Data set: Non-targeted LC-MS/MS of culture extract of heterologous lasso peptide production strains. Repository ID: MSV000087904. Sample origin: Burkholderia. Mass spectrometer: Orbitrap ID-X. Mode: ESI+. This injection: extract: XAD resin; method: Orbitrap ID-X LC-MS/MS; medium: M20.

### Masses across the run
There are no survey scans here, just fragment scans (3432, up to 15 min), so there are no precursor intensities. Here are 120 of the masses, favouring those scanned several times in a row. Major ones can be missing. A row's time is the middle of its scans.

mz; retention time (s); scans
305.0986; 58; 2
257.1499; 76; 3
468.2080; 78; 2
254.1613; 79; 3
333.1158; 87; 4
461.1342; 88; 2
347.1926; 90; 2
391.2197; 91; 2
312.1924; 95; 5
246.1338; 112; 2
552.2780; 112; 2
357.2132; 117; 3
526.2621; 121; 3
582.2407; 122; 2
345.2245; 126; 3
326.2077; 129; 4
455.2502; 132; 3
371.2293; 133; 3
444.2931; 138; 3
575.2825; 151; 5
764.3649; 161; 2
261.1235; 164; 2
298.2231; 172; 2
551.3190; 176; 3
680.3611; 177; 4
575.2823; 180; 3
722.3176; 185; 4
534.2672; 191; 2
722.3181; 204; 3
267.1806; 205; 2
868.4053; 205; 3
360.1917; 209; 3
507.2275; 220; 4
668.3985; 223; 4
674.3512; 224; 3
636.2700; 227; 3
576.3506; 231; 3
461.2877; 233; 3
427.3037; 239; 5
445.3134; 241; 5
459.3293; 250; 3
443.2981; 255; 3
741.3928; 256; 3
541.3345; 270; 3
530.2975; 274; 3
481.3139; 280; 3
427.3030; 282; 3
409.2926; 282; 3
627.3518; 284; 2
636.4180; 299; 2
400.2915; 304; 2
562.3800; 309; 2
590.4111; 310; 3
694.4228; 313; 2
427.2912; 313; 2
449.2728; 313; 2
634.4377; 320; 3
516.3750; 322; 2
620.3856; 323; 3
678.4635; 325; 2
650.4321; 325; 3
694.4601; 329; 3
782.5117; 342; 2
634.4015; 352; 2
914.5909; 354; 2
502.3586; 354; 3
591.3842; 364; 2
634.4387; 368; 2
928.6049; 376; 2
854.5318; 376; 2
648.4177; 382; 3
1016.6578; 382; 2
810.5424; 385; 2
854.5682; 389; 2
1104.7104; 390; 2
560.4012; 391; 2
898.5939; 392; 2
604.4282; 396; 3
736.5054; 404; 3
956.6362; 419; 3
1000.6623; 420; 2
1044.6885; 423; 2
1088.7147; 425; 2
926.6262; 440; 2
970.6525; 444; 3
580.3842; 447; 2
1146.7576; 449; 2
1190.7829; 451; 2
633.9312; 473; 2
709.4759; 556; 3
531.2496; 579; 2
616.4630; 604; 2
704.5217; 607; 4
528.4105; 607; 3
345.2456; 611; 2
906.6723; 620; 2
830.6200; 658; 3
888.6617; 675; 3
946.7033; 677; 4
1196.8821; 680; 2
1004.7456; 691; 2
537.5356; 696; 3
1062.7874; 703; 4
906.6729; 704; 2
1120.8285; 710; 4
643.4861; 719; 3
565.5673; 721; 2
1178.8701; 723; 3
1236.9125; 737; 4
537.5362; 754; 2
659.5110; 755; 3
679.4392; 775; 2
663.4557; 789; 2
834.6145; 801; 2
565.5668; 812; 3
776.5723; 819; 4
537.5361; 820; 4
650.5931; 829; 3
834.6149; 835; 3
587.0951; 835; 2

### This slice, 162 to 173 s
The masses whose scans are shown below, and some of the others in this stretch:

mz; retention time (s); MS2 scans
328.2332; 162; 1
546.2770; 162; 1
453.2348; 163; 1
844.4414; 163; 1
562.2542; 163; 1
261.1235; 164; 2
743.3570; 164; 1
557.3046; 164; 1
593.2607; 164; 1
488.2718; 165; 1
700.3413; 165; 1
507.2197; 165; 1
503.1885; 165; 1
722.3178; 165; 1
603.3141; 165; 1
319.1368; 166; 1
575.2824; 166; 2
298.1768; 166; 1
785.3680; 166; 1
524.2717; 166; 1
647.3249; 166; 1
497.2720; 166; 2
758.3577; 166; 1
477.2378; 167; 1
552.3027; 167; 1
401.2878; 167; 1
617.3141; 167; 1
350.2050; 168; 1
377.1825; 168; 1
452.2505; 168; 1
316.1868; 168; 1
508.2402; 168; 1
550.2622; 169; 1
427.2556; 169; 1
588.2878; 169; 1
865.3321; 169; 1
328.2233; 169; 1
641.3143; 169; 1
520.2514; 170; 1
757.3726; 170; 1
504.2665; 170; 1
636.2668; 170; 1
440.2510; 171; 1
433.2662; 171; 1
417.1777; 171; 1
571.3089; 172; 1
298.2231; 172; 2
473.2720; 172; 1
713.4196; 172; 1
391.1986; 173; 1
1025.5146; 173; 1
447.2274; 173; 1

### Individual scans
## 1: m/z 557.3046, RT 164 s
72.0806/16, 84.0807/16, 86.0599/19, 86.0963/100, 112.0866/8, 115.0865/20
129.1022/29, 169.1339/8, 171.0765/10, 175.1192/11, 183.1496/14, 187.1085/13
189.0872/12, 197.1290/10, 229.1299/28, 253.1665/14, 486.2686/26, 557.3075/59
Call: Small ions: 171.0765 C7H11N2O3+, 169.1339 C9H17N2O+, 129.1022 C6H13N2O+, 115.0865 C5H11N2O+, 112.0866 C5H10N3+, 86.0963 C5H12N+, 86.0599 C4H8NO+, 84.0807 C5H10N+, 72.0806 C4H10N+. Commonly read as 86.0963 (leucine or isoleucine immonium), 84.0807 (lysine or pipecolate immonium), though other structures fit.

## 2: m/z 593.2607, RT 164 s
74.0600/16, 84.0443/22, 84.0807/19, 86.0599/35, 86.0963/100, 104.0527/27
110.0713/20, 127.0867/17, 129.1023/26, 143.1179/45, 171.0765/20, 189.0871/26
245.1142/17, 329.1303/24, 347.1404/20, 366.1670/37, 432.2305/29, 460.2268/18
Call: Small ions: 171.0765 C7H11N2O3+, 143.1179 C7H15N2O+, 129.1023 C6H13N2O+, 127.0867 C6H11N2O+, 110.0713 C5H8N3+, 86.0963 C5H12N+, 86.0599 C4H8NO+, 84.0807 C5H10N+, 84.0443 C4H6NO+, 74.0600 C3H8NO+. Commonly read as 110.0713 (histidine immonium), 86.0963 (leucine or isoleucine immonium), 84.0807 (lysine or pipecolate immonium), though other structures fit.

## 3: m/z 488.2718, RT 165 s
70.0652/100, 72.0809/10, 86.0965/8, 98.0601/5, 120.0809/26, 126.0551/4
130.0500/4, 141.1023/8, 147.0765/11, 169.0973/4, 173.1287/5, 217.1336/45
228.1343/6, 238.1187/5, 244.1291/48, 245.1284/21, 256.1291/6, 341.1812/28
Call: Ion formula probably C21H38N5O8+. Another ion of the same compound would help confirm this. Estimated probability 0.83.
Assigned peaks: 70.0652 C4H8N+; 72.0809 C4H10N+; 86.0965 C5H12N+; 98.0601 C5H8NO+; 120.0809 C8H10N+; 130.0500 C5H8NO3+; 141.1023 C7H13N2O+; 147.0765 C5H11N2O3+; 173.1287 C8H17N2O2+; 217.1336 C13H17N2O+; 228.1343 C10H18N3O3+; 238.1187 C11H16N3O3+; 244.1291 C10H18N3O4+; 245.1284 C14H17N2O2+; 256.1291 C11H18N3O4+; 341.1812 C15H25N4O5+

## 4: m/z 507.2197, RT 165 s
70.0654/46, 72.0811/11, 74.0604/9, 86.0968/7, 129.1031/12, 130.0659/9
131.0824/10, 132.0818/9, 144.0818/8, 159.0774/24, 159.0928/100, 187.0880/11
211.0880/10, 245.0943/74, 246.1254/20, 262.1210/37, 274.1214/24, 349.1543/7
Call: Small ions: 86.0968 C5H12N+, 74.0604 C3H8NO+, 72.0811 C4H10N+, 70.0654 C4H8N+. Commonly read as 70.0654 (proline immonium), though other structures fit.

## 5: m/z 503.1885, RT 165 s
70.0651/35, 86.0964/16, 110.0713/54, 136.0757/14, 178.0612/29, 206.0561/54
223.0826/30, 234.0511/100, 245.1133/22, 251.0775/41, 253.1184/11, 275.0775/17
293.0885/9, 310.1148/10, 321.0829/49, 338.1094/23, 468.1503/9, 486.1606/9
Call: Ion formula probably C22H27N6O8+. Estimated probability 0.74.
Assigned peaks: 70.0651 C4H8N+; 86.0964 C5H12N+; 110.0713 C5H8N3+; 136.0757 C8H10NO+; 178.0612 C8H8N3O2+; 206.0561 C9H8N3O3+; 223.0826 C9H11N4O3+; 234.0511 C10H8N3O4+; 251.0775 C10H11N4O4+; 275.0775 C12H11N4O4+; 293.0885 C12H13N4O5+; 310.1148 C12H16N5O5+; 321.0829 C13H13N4O6+; 338.1094 C13H16N5O6+; 468.1503 C22H22N5O7+ (loss of H2O + NH3); 486.1606 C22H24N5O8+ (loss of NH3)

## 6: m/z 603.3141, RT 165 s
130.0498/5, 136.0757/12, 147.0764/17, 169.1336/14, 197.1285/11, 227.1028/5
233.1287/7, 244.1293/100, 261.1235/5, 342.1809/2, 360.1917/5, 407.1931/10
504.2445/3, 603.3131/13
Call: Likely CC(C)C(N)C(=O)N1CCCC1C(=O)NC(Cc1ccc(O)cc1)C(=O)N1CCCC1C(=O)NC(CCC(N)=O)C(=O)O or a close isomer (C29H42N6O8, [M+H]+). Estimated probability 0.78.
Assigned peaks: 130.0498 C5H8NO3+; 136.0757 C8H10NO+; 147.0764 C5H11N2O3+; 169.1336 C9H17N2O+; 197.1285 C10H17N2O2+; 233.1287 C13H17N2O2+; 244.1293 C10H18N3O4+; 261.1235 C14H17N2O3+; 360.1917 C19H26N3O4+; 407.1931 C19H27N4O6+; 603.3131 precursor

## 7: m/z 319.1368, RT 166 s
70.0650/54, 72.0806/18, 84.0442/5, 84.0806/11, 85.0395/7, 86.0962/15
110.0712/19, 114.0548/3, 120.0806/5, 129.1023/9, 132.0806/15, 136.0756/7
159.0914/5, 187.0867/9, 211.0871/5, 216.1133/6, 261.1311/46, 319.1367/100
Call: Small ions: 159.0914 C10H11N2+, 136.0756 C8H10NO+, 132.0806 C9H10N+, 129.1023 C6H13N2O+, 120.0806 C8H10N+, 114.0548 C5H8NO2+, 110.0712 C5H8N3+, 86.0962 C5H12N+, 85.0395 C3H5N2O+, 84.0806 C5H10N+, 84.0442 C4H6NO+, 72.0806 C4H10N+, 70.0650 C4H8N+. Commonly read as 110.0712 (histidine immonium), 86.0962 (leucine or isoleucine immonium), 84.0806 (lysine or pipecolate immonium), though other structures fit. Formula candidates: C10H19N6O6+, score 0.13.

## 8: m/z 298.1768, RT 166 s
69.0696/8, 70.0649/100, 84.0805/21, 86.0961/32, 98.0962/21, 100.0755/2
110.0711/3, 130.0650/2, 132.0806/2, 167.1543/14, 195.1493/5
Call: Likely formula C14H23N3O4 ([M+H]+, ion C14H24N3O4+). Estimated probability 0.77.
Assigned peaks: 69.0696 C5H9+; 70.0649 C4H8N+; 84.0805 C5H10N+; 86.0961 C5H12N+; 98.0962 C6H12N+; 167.1543 C10H19N2+; 195.1493 C11H19N2O+

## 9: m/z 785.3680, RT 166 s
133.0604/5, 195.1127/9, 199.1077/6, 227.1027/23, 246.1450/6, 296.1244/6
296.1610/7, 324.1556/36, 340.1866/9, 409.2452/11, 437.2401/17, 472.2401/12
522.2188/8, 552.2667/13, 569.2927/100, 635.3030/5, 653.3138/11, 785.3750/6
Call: Likely formula C33H52N8O14 ([M+H]+, ion C33H53N8O14+). Estimated probability 0.81.
Assigned peaks: 133.0604 C4H9N2O3+; 195.1127 C10H15N2O2+; 199.1077 C9H15N2O3+; 227.1027 C10H15N2O4+; 653.3138 C29H45N6O11+; 785.3750 precursor

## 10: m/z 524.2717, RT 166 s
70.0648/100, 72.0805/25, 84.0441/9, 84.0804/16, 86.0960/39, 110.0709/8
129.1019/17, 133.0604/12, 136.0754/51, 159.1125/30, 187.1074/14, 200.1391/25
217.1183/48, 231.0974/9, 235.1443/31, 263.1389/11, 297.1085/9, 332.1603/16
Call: Ion formula probably C24H38N5O8+. Estimated probability 0.58.
Assigned peaks: 70.0648 C4H8N+; 72.0805 C4H10N+; 84.0441 C4H6NO+; 84.0804 C5H10N+; 86.0960 C5H12N+; 110.0709 C5H8N3+; 129.1019 C6H13N2O+; 133.0604 C4H9N2O3+; 136.0754 C8H10NO+; 159.1125 C7H15N2O2+; 187.1074 C8H15N2O3+; 200.1391 C9H18N3O2+; 217.1183 C9H17N2O4+; 231.0974 C9H15N2O5+; 235.1443 C13H19N2O2+; 263.1389 C14H19N2O3+; 297.1085 C13H17N2O6+; 332.1603 C17H22N3O4+

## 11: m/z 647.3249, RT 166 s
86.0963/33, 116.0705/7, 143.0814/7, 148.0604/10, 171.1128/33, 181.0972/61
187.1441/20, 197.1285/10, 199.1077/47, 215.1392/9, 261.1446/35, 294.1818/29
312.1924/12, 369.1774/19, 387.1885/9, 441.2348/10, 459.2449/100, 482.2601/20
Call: Likely formula C27H46N6O12 ([M+H]+, ion C27H47N6O12+). Estimated probability 0.95.
Assigned peaks: 86.0963 C5H12N+; 116.0705 C5H10NO2+; 143.0814 C6H11N2O2+; 148.0604 C5H10NO4+; 171.1128 C8H15N2O2+; 181.0972 C9H13N2O2+; 187.1441 C9H19N2O2+; 197.1285 C10H17N2O2+; 199.1077 C9H15N2O3+; 215.1392 C10H19N2O3+; 294.1818 C15H24N3O3+; 312.1924 C15H26N3O4+; 369.1774 C16H25N4O6+

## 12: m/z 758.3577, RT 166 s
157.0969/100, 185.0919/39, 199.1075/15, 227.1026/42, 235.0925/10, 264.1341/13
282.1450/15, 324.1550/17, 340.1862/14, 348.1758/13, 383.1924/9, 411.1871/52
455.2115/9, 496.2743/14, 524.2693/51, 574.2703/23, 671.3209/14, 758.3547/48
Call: Ion formula probably C32H52N7O14+. Estimated probability 0.68.
Assigned peaks: 157.0969 C7H13N2O2+; 185.0919 C8H13N2O3+; 199.1075 C9H15N2O3+; 227.1026 C10H15N2O4+; 235.0925 C8H15N2O6+; 264.1341 C13H18N3O3+; 324.1550 C15H22N3O5+; 340.1862 C16H26N3O5+; 758.3547 precursor

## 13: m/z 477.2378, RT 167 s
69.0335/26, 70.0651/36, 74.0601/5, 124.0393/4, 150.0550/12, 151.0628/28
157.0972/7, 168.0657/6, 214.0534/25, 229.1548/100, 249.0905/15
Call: Composition C20H37N4O7S+; not identified further. Estimated probability 0.97.
Assigned peaks: 69.0335 C4H5O+; 70.0651 C4H8N+; 74.0601 C3H8NO+; 150.0550 C8H8NO2+; 151.0628 C8H9NO2+•; 157.0972 C7H13N2O2+; 168.0657 C8H10NO3+; 214.0534 C9H12NO3S+; 229.1548 C11H21N2O3+

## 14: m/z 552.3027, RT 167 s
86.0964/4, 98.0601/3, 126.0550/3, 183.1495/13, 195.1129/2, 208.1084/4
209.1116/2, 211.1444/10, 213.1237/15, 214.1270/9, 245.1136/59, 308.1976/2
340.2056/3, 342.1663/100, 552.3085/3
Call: Likely formula C26H41N5O8 ([M+H]+, ion C26H42N5O8+). Estimated probability 0.95. Likely class: Polypeptides.
Assigned peaks: 86.0964 C5H12N+; 183.1495 C10H19N2O+; 211.1444 C11H19N2O2+; 213.1237 C10H17N2O3+; 245.1136 C10H17N2O5+; 342.1663 C15H24N3O6+; 552.3085 precursor

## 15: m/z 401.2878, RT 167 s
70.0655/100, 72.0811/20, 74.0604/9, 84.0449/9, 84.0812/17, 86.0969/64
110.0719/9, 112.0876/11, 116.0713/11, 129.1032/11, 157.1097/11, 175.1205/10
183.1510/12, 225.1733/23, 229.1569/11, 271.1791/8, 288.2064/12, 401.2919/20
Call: Likely formula C18H36N6O4 ([M+H]+, ion C18H37N6O4+). Estimated probability 0.96. Likely class: Polypeptides.
Chance of each structure for C18H36N6O4 [M+H]+: Arg-Ile-Ile, CCC(C)C(NC(=O)C(NC(=O)C(N)CCCN=C(N)N)C(C)CC)C(=O)O (0.08); Arg-Ile-Leu, CCC(C)C(NC(=O)C(N)CCCN=C(N)N)C(=O)NC(CC(C)C)C(=O)O (0.04); Arg-Leu-Ile, CCC(C)C(NC(=O)C(CC(C)C)NC(=O)C(N)CCCN=C(N)N)C(=O)O (0.04); not listed (0.84)
Assigned peaks: 70.0655 C4H8N+; 72.0811 C4H10N+; 74.0604 C3H8NO+; 84.0449 C4H6NO+; 84.0812 C5H10N+; 86.0969 C5H12N+; 110.0719 C5H8N3+; 112.0876 C5H10N3+; 116.0713 C5H10NO2+; 129.1032 C6H13N2O+; 288.2064 C17H26N3O+

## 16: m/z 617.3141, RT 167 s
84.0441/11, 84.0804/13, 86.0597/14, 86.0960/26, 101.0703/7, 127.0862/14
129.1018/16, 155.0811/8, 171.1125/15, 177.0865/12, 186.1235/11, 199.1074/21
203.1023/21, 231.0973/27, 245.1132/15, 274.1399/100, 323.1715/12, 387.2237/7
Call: Ion formula probably C26H45N6O11+. This spectrum alone may not be enough to confirm it. Estimated probability 0.68.
Assigned peaks: 84.0441 C4H6NO+; 84.0804 C5H10N+; 86.0597 C4H8NO+; 86.0960 C5H12N+; 101.0703 C4H9N2O+; 127.0862 C6H11N2O+; 129.1018 C6H13N2O+; 155.0811 C7H11N2O2+; 171.1125 C8H15N2O2+; 177.0865 C6H13N2O4+; 186.1235 C8H16N3O2+; 199.1074 C9H15N2O3+; 203.1023 C8H15N2O4+; 231.0973 C9H15N2O5+; 245.1132 C10H17N2O5+; 274.1399 C11H20N3O5+; 323.1715 C15H23N4O4+

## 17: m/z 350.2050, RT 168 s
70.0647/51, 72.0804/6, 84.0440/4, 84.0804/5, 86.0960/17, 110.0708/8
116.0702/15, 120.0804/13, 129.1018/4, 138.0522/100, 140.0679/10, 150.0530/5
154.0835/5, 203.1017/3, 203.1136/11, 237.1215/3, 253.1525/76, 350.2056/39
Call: Likely formula C16H29N3O4 ([M+Na]+, ion C16H29N3NaO4+). Estimated probability 0.91. Likely class: Carboxylic acids and derivatives.
Chance of each structure for C16H29N3O4 [M+Na]+: Val-Leu-Pro, CC(C)CC(NC(=O)C(N)C(C)C)C(=O)N1CCCC1C(=O)O (0.22); Val-Ile-Pro, CCC(C)C(NC(=O)C(N)C(C)C)C(=O)N1CCCC1C(=O)O (0.14); not listed (0.64)
Assigned peaks: 70.0647 C4H8N+; 72.0804 C4H10N+; 84.0804 C5H10N+; 86.0960 C5H12N+; 110.0708 C5H8N3+; 116.0702 C5H10NO2+; 120.0804 C8H10N+; 138.0522 C5H9NNaO2+; 140.0679 C5H11NNaO2+; 150.0530 C6H9NNaO2+; 154.0835 C6H13NNaO2+; 253.1525 C11H22N2NaO3+ (loss of C5H7NO); 350.2056 precursor

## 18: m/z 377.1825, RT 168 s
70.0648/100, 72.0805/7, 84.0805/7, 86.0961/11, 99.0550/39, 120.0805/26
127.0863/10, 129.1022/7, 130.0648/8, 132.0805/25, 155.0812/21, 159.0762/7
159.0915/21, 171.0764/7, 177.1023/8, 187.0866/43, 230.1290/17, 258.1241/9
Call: Ion formula probably C18H25N4O5+. Another ion of the same compound would help confirm this. Estimated probability 0.58.
Assigned peaks: 70.0648 C4H8N+; 72.0805 C4H10N+; 84.0805 C5H10N+; 86.0961 C5H12N+; 99.0550 C4H7N2O+; 120.0805 C8H10N+; 127.0863 C6H11N2O+; 129.1022 C6H13N2O+; 130.0648 C9H8N+; 132.0805 C9H10N+; 155.0812 C7H11N2O2+; 159.0762 C6H11N2O3+; 159.0915 C10H11N2+; 171.0764 C7H11N2O3+; 177.1023 C10H13N2O+; 187.0866 C11H11N2O+; 230.1290 C13H16N3O+; 258.1241 C14H16N3O2+

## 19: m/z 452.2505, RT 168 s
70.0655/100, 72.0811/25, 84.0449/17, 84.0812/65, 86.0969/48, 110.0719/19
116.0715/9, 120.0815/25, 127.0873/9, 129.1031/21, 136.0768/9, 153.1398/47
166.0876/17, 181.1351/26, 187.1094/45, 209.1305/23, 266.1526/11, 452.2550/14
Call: Ion formula probably C21H34N5O6+. Estimated probability 0.52.
Assigned peaks: 70.0655 C4H8N+; 72.0811 C4H10N+; 84.0449 C4H6NO+; 84.0812 C5H10N+; 86.0969 C5H12N+; 110.0719 C5H8N3+; 116.0715 C5H10NO2+; 120.0815 C8H10N+; 127.0873 C6H11N2O+; 129.1031 C6H13N2O+; 187.1094 C11H13N3+•; 266.1526 C18H20NO+; 452.2550 precursor

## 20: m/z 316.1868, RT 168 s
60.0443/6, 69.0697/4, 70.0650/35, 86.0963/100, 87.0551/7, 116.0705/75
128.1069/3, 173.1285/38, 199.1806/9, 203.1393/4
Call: Likely formula C14H25N3O5 ([M+H]+, ion C14H26N3O5+). Estimated probability 1.00. Likely class: Carboxylic acids and derivatives.
Chance of each structure for C14H25N3O5 [M+H]+: Ser-Ile-Pro, CCC(C)C(NC(=O)C(N)CO)C(=O)N1CCCC1C(=O)O (0.17); Ser-Leu-Pro, CC(C)CC(NC(=O)C(N)CO)C(=O)N1CCCC1C(=O)O (0.05); Ile-Ser-Pro, CCC(C)C(N)C(=O)NC(CO)C(=O)N1CCCC1C(=O)O (0.05); not listed (0.73)
Assigned peaks: 60.0443 C2H6NO+; 69.0697 C5H9+; 70.0650 C4H8N+; 86.0963 C5H12N+; 87.0551 C3H7N2O+; 116.0705 C5H10NO2+; 173.1285 C8H17N2O2+; 199.1806 C11H23N2O+

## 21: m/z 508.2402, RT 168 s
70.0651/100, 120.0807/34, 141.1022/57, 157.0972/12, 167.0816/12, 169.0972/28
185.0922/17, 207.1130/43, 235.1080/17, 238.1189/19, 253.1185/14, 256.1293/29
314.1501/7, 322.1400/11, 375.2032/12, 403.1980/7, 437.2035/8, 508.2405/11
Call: Likely formula C23H33N5O8 ([M+H]+, ion C23H34N5O8+). Estimated probability 0.96. Likely class: Polypeptides.
Chance of each structure for C23H33N5O8 [M+H]+: CC(N)C(=O)N1CCCC1C(=O)NC(CO)C(=O)NC(Cc1ccccc1)C(=O)NC(CO)C(=O)O (in silico) (0.20); not listed (0.80)
Assigned peaks: 70.0651 C4H8N+; 120.0807 C8H10N+; 141.1022 C7H13N2O+; 157.0972 C7H13N2O2+; 167.0816 C8H11N2O2+; 169.0972 C8H13N2O2+; 185.0922 C8H13N2O3+; 207.1130 C11H15N2O2+; 235.1080 C12H15N2O3+; 238.1189 C11H16N3O3+; 253.1185 C12H17N2O4+; 256.1293 C11H18N3O4+; 314.1501 C17H20N3O3+; 322.1400 C15H20N3O5+; 375.2032 C19H27N4O4+; 403.1980 C20H27N4O5+; 437.2035 C20H29N4O7+ (loss of C3H5NO); 508.2405 precursor

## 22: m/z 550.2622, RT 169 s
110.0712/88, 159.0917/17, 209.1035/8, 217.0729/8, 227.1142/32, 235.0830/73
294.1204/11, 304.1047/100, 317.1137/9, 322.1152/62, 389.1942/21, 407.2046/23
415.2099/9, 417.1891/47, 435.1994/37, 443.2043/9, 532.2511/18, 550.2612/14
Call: Likely formula C24H35N7O8 ([M+H]+, ion C24H36N7O8+). A better scan would help confirm this. Estimated probability 0.77.
Assigned peaks: 110.0712 C5H8N3+; 159.0917 C10H11N2+; 209.1035 C9H13N4O2+; 227.1142 C9H15N4O3+; 235.0830 C10H11N4O3+; 294.1204 C12H16N5O4+; 304.1047 C13H14N5O4+; 317.1137 C16H17N2O5+; 322.1152 C13H16N5O5+; 443.2043 C21H27N6O5+; 532.2511 C24H34N7O7+ (loss of H2O); 550.2612 precursor

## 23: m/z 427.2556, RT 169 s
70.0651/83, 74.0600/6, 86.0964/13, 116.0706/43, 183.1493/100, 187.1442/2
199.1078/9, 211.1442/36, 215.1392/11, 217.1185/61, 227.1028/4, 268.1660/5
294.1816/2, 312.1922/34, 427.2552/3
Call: Likely formula C20H34N4O6 ([M+H]+, ion C20H35N4O6+). Estimated probability 0.99.
Assigned peaks: 70.0651 C4H8N+; 74.0600 C3H8NO+; 86.0964 C5H12N+; 116.0706 C5H10NO2+; 183.1493 C10H19N2O+; 199.1078 C9H15N2O3+; 211.1442 C11H19N2O2+; 215.1392 C10H19N2O3+; 217.1185 C9H17N2O4+; 227.1028 C10H15N2O4+; 268.1660 C13H22N3O3+; 312.1922 C15H26N3O4+; 427.2552 precursor

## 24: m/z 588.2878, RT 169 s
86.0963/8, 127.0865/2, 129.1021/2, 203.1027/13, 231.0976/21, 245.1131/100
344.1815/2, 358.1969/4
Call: Small ions: 86.0963 C5H12N+.

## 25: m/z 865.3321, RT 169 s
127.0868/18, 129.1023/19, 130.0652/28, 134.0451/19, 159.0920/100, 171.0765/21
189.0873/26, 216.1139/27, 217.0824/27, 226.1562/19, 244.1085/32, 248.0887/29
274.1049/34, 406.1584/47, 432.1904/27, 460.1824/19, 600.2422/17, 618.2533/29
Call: Small ions: 171.0765 C7H11N2O3+, 159.0920 C10H11N2+, 130.0652 C9H8N+, 129.1023 C6H13N2O+, 127.0868 C6H11N2O+. Commonly read as 159.0920 (tryptophan immonium), 130.0652 (indole methylene), though other structures fit.

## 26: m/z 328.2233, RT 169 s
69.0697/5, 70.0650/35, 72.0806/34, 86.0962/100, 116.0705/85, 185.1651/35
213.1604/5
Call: Elutes with scan 17, and the two masses fit one molecule, C16H29N3O4, as [M+Na]+ there and [M+H]+ here. The ion is then C16H30N3O4+.
Chance of each structure for C16H29N3O4 [M+H]+: Ile-Val-Pro, CCC(C)C(N)C(=O)NC(C(=O)N1CCCC1C(=O)O)C(C)C (0.10); Val-Ile-Pro, CCC(C)C(NC(=O)C(N)C(C)C)C(=O)N1CCCC1C(=O)O (0.08); Leu-Val-Pro, CC(C)CC(N)C(=O)NC(C(=O)N1CCCC1C(=O)O)C(C)C (0.06); Val-Leu-Pro, CC(C)CC(NC(=O)C(N)C(C)C)C(=O)N1CCCC1C(=O)O (0.04); not listed (0.72)
Assigned peaks: 69.0697 C5H9+; 70.0650 C4H8N+; 72.0806 C4H10N+; 86.0962 C5H12N+; 116.0705 C5H10NO2+; 185.1651 C10H21N2O+; 213.1604 C11H21N2O2+

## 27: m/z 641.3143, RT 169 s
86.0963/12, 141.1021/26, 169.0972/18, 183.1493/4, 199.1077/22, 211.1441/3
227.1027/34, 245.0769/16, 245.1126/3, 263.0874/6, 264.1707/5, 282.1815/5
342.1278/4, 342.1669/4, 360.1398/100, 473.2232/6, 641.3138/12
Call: Likely formula C28H44N6O11 ([M+H]+, ion C28H45N6O11+). Estimated probability 0.99.
Assigned peaks: 86.0963 C5H12N+; 141.1021 C7H13N2O+; 169.0972 C8H13N2O2+; 199.1077 C9H15N2O3+; 227.1027 C10H15N2O4+; 264.1707 C14H22N3O2+; 282.1815 C14H24N3O3+; 342.1669 C15H24N3O6+; 360.1398 C14H22N3O8+; 473.2232 C20H33N4O9+; 641.3138 precursor

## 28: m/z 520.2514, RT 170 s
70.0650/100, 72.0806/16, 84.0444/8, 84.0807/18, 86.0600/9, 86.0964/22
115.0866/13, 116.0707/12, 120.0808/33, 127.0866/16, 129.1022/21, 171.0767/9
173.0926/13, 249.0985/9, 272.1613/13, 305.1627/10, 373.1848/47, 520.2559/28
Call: Small ions: 171.0767 C7H11N2O3+, 129.1022 C6H13N2O+, 127.0866 C6H11N2O+, 120.0808 C8H10N+, 116.0707 C5H10NO2+, 115.0866 C5H11N2O+, 86.0964 C5H12N+, 86.0600 C4H8NO+, 84.0807 C5H10N+, 84.0444 C4H6NO+, 72.0806 C4H10N+, 70.0650 C4H8N+. Commonly read as 120.0808 (phenylalanine immonium), 86.0964 (leucine or isoleucine immonium), 84.0807 (lysine or pipecolate immonium), though other structures fit. Formula candidates: C22H38N3O11+, score 0.19.

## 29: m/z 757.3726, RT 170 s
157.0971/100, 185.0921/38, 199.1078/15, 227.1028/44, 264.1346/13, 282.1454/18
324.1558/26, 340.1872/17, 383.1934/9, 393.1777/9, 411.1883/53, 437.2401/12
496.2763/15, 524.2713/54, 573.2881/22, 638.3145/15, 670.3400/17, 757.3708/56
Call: Likely formula C32H52N8O13 ([M+H]+, ion C32H53N8O13+). Estimated probability 0.96.
Assigned peaks: 157.0971 C7H13N2O2+; 185.0921 C8H13N2O3+; 199.1078 C9H15N2O3+; 264.1346 C13H18N3O3+; 638.3145 C28H44N7O10+; 670.3400 C29H48N7O11+ (loss of C3H5NO2); 757.3708 precursor

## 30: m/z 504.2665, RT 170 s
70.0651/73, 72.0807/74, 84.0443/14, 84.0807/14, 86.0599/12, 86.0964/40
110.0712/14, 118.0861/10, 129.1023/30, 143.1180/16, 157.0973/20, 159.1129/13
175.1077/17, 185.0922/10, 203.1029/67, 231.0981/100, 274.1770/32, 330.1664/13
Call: Ion formula probably C21H38N5O9+. Estimated probability 0.72.
Assigned peaks: 70.0651 C4H8N+; 72.0807 C4H10N+; 84.0443 C4H6NO+; 84.0807 C5H10N+; 86.0599 C4H8NO+; 86.0964 C5H12N+; 110.0712 C5H8N3+; 118.0861 C5H12NO2+; 129.1023 C6H13N2O+; 143.1180 C7H15N2O+; 157.0973 C7H13N2O2+; 159.1129 C7H15N2O2+; 175.1077 C7H15N2O3+; 185.0922 C8H13N2O3+; 203.1029 C8H15N2O4+; 231.0981 C9H15N2O5+; 274.1770 C12H24N3O4+; 330.1664 C14H24N3O6+

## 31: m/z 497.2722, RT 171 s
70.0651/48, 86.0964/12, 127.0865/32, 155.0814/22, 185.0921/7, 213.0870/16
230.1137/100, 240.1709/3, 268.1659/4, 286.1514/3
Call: [M+H]+ of C22H36N6O7; a weak lead is CCC(C)C(NC(=O)C1CCCN1C(=O)CN)C(=O)N1CCCC1C(=O)NC(CC(N)=O)C(=O)O or something close to it. Estimated probability 0.52.
Chance of each structure for C22H36N6O7 [M+H]+: CCC(C)C(NC(=O)C1CCCN1C(=O)CN)C(=O)N1CCCC1C(=O)NC(CC(N)=O)C(=O)O (0.20); CC(C)CC(NC(=O)C1CCCN1C(=O)CN)C(=O)N1CCCC1C(=O)NC(CC(N)=O)C(=O)O (in silico) (0.06); not listed (0.74)
Assigned peaks: 70.0651 C4H8N+; 86.0964 C5H12N+; 127.0865 C6H11N2O+; 155.0814 C7H11N2O2+; 185.0921 C8H13N2O3+; 213.0870 C9H13N2O4+; 230.1137 C9H16N3O4+; 268.1659 C13H22N3O3+

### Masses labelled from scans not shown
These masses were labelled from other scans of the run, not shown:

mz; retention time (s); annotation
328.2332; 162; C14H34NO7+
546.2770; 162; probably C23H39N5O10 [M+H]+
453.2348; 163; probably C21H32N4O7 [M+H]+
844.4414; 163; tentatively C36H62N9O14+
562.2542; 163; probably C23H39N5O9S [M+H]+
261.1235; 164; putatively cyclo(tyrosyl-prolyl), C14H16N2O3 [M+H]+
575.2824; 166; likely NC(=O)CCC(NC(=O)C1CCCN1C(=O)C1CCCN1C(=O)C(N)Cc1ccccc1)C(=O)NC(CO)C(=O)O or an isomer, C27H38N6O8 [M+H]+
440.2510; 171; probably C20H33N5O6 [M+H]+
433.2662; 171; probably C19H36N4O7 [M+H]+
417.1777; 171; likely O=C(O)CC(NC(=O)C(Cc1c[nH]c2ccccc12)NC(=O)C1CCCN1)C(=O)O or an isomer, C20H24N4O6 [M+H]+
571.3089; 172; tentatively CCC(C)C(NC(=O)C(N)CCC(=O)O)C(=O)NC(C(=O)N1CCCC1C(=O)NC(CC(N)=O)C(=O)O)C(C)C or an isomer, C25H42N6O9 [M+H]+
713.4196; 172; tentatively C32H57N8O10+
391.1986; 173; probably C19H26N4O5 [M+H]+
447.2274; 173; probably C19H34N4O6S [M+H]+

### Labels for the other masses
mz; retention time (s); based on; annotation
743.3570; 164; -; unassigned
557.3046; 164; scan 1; unassigned
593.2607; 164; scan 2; unassigned
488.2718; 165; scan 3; tentatively C21H38N5O8+
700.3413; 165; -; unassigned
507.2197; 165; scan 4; unassigned
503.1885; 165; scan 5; tentatively C22H27N6O8+
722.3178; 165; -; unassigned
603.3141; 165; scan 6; likely CC(C)C(N)C(=O)N1CCCC1C(=O)NC(Cc1ccc(O)cc1)C(=O)N1CCCC1C(=O)NC(CCC(N)=O)C(=O)O or an isomer, C29H42N6O8 [M+H]+
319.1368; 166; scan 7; unassigned
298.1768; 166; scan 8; probably C14H23N3O4 [M+H]+
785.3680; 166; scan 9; probably C33H52N8O14 [M+H]+
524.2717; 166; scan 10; tentatively C24H38N5O8+
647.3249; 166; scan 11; probably C27H46N6O12 [M+H]+
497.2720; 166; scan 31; tentatively CCC(C)C(NC(=O)C1CCCN1C(=O)CN)C(=O)N1CCCC1C(=O)NC(CC(N)=O)C(=O)O or an isomer, C22H36N6O7 [M+H]+
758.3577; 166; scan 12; tentatively C32H52N7O14+
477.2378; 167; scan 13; C20H37N4O7S+
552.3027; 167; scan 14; probably C26H41N5O8 [M+H]+
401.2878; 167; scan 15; probably C18H36N6O4 [M+H]+
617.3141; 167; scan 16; tentatively C26H45N6O11+
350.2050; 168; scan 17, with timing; probably [M+Na]+ of the molecule that gives 328.2233 (C16H29N3O4)
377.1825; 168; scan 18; tentatively C18H25N4O5+
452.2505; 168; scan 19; tentatively C21H34N5O6+
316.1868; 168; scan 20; probably C14H25N3O5 [M+H]+
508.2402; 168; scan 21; probably C23H33N5O8 [M+H]+
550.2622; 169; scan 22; probably C24H35N7O8 [M+H]+
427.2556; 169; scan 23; probably C20H34N4O6 [M+H]+
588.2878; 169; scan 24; unassigned
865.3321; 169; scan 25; unassigned
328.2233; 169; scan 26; probably C16H29N3O4 [M+H]+
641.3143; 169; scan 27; probably C28H44N6O11 [M+H]+
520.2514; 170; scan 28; unassigned
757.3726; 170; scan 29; probably C32H52N8O13 [M+H]+
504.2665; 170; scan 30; tentatively C21H38N5O9+
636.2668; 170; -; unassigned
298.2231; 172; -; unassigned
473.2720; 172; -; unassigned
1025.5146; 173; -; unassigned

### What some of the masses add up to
- At 169 s, 2 masses probably come from one molecule, C16H29N3O4: 328.2233 [M+H]+ and 350.2050 [M+Na]+.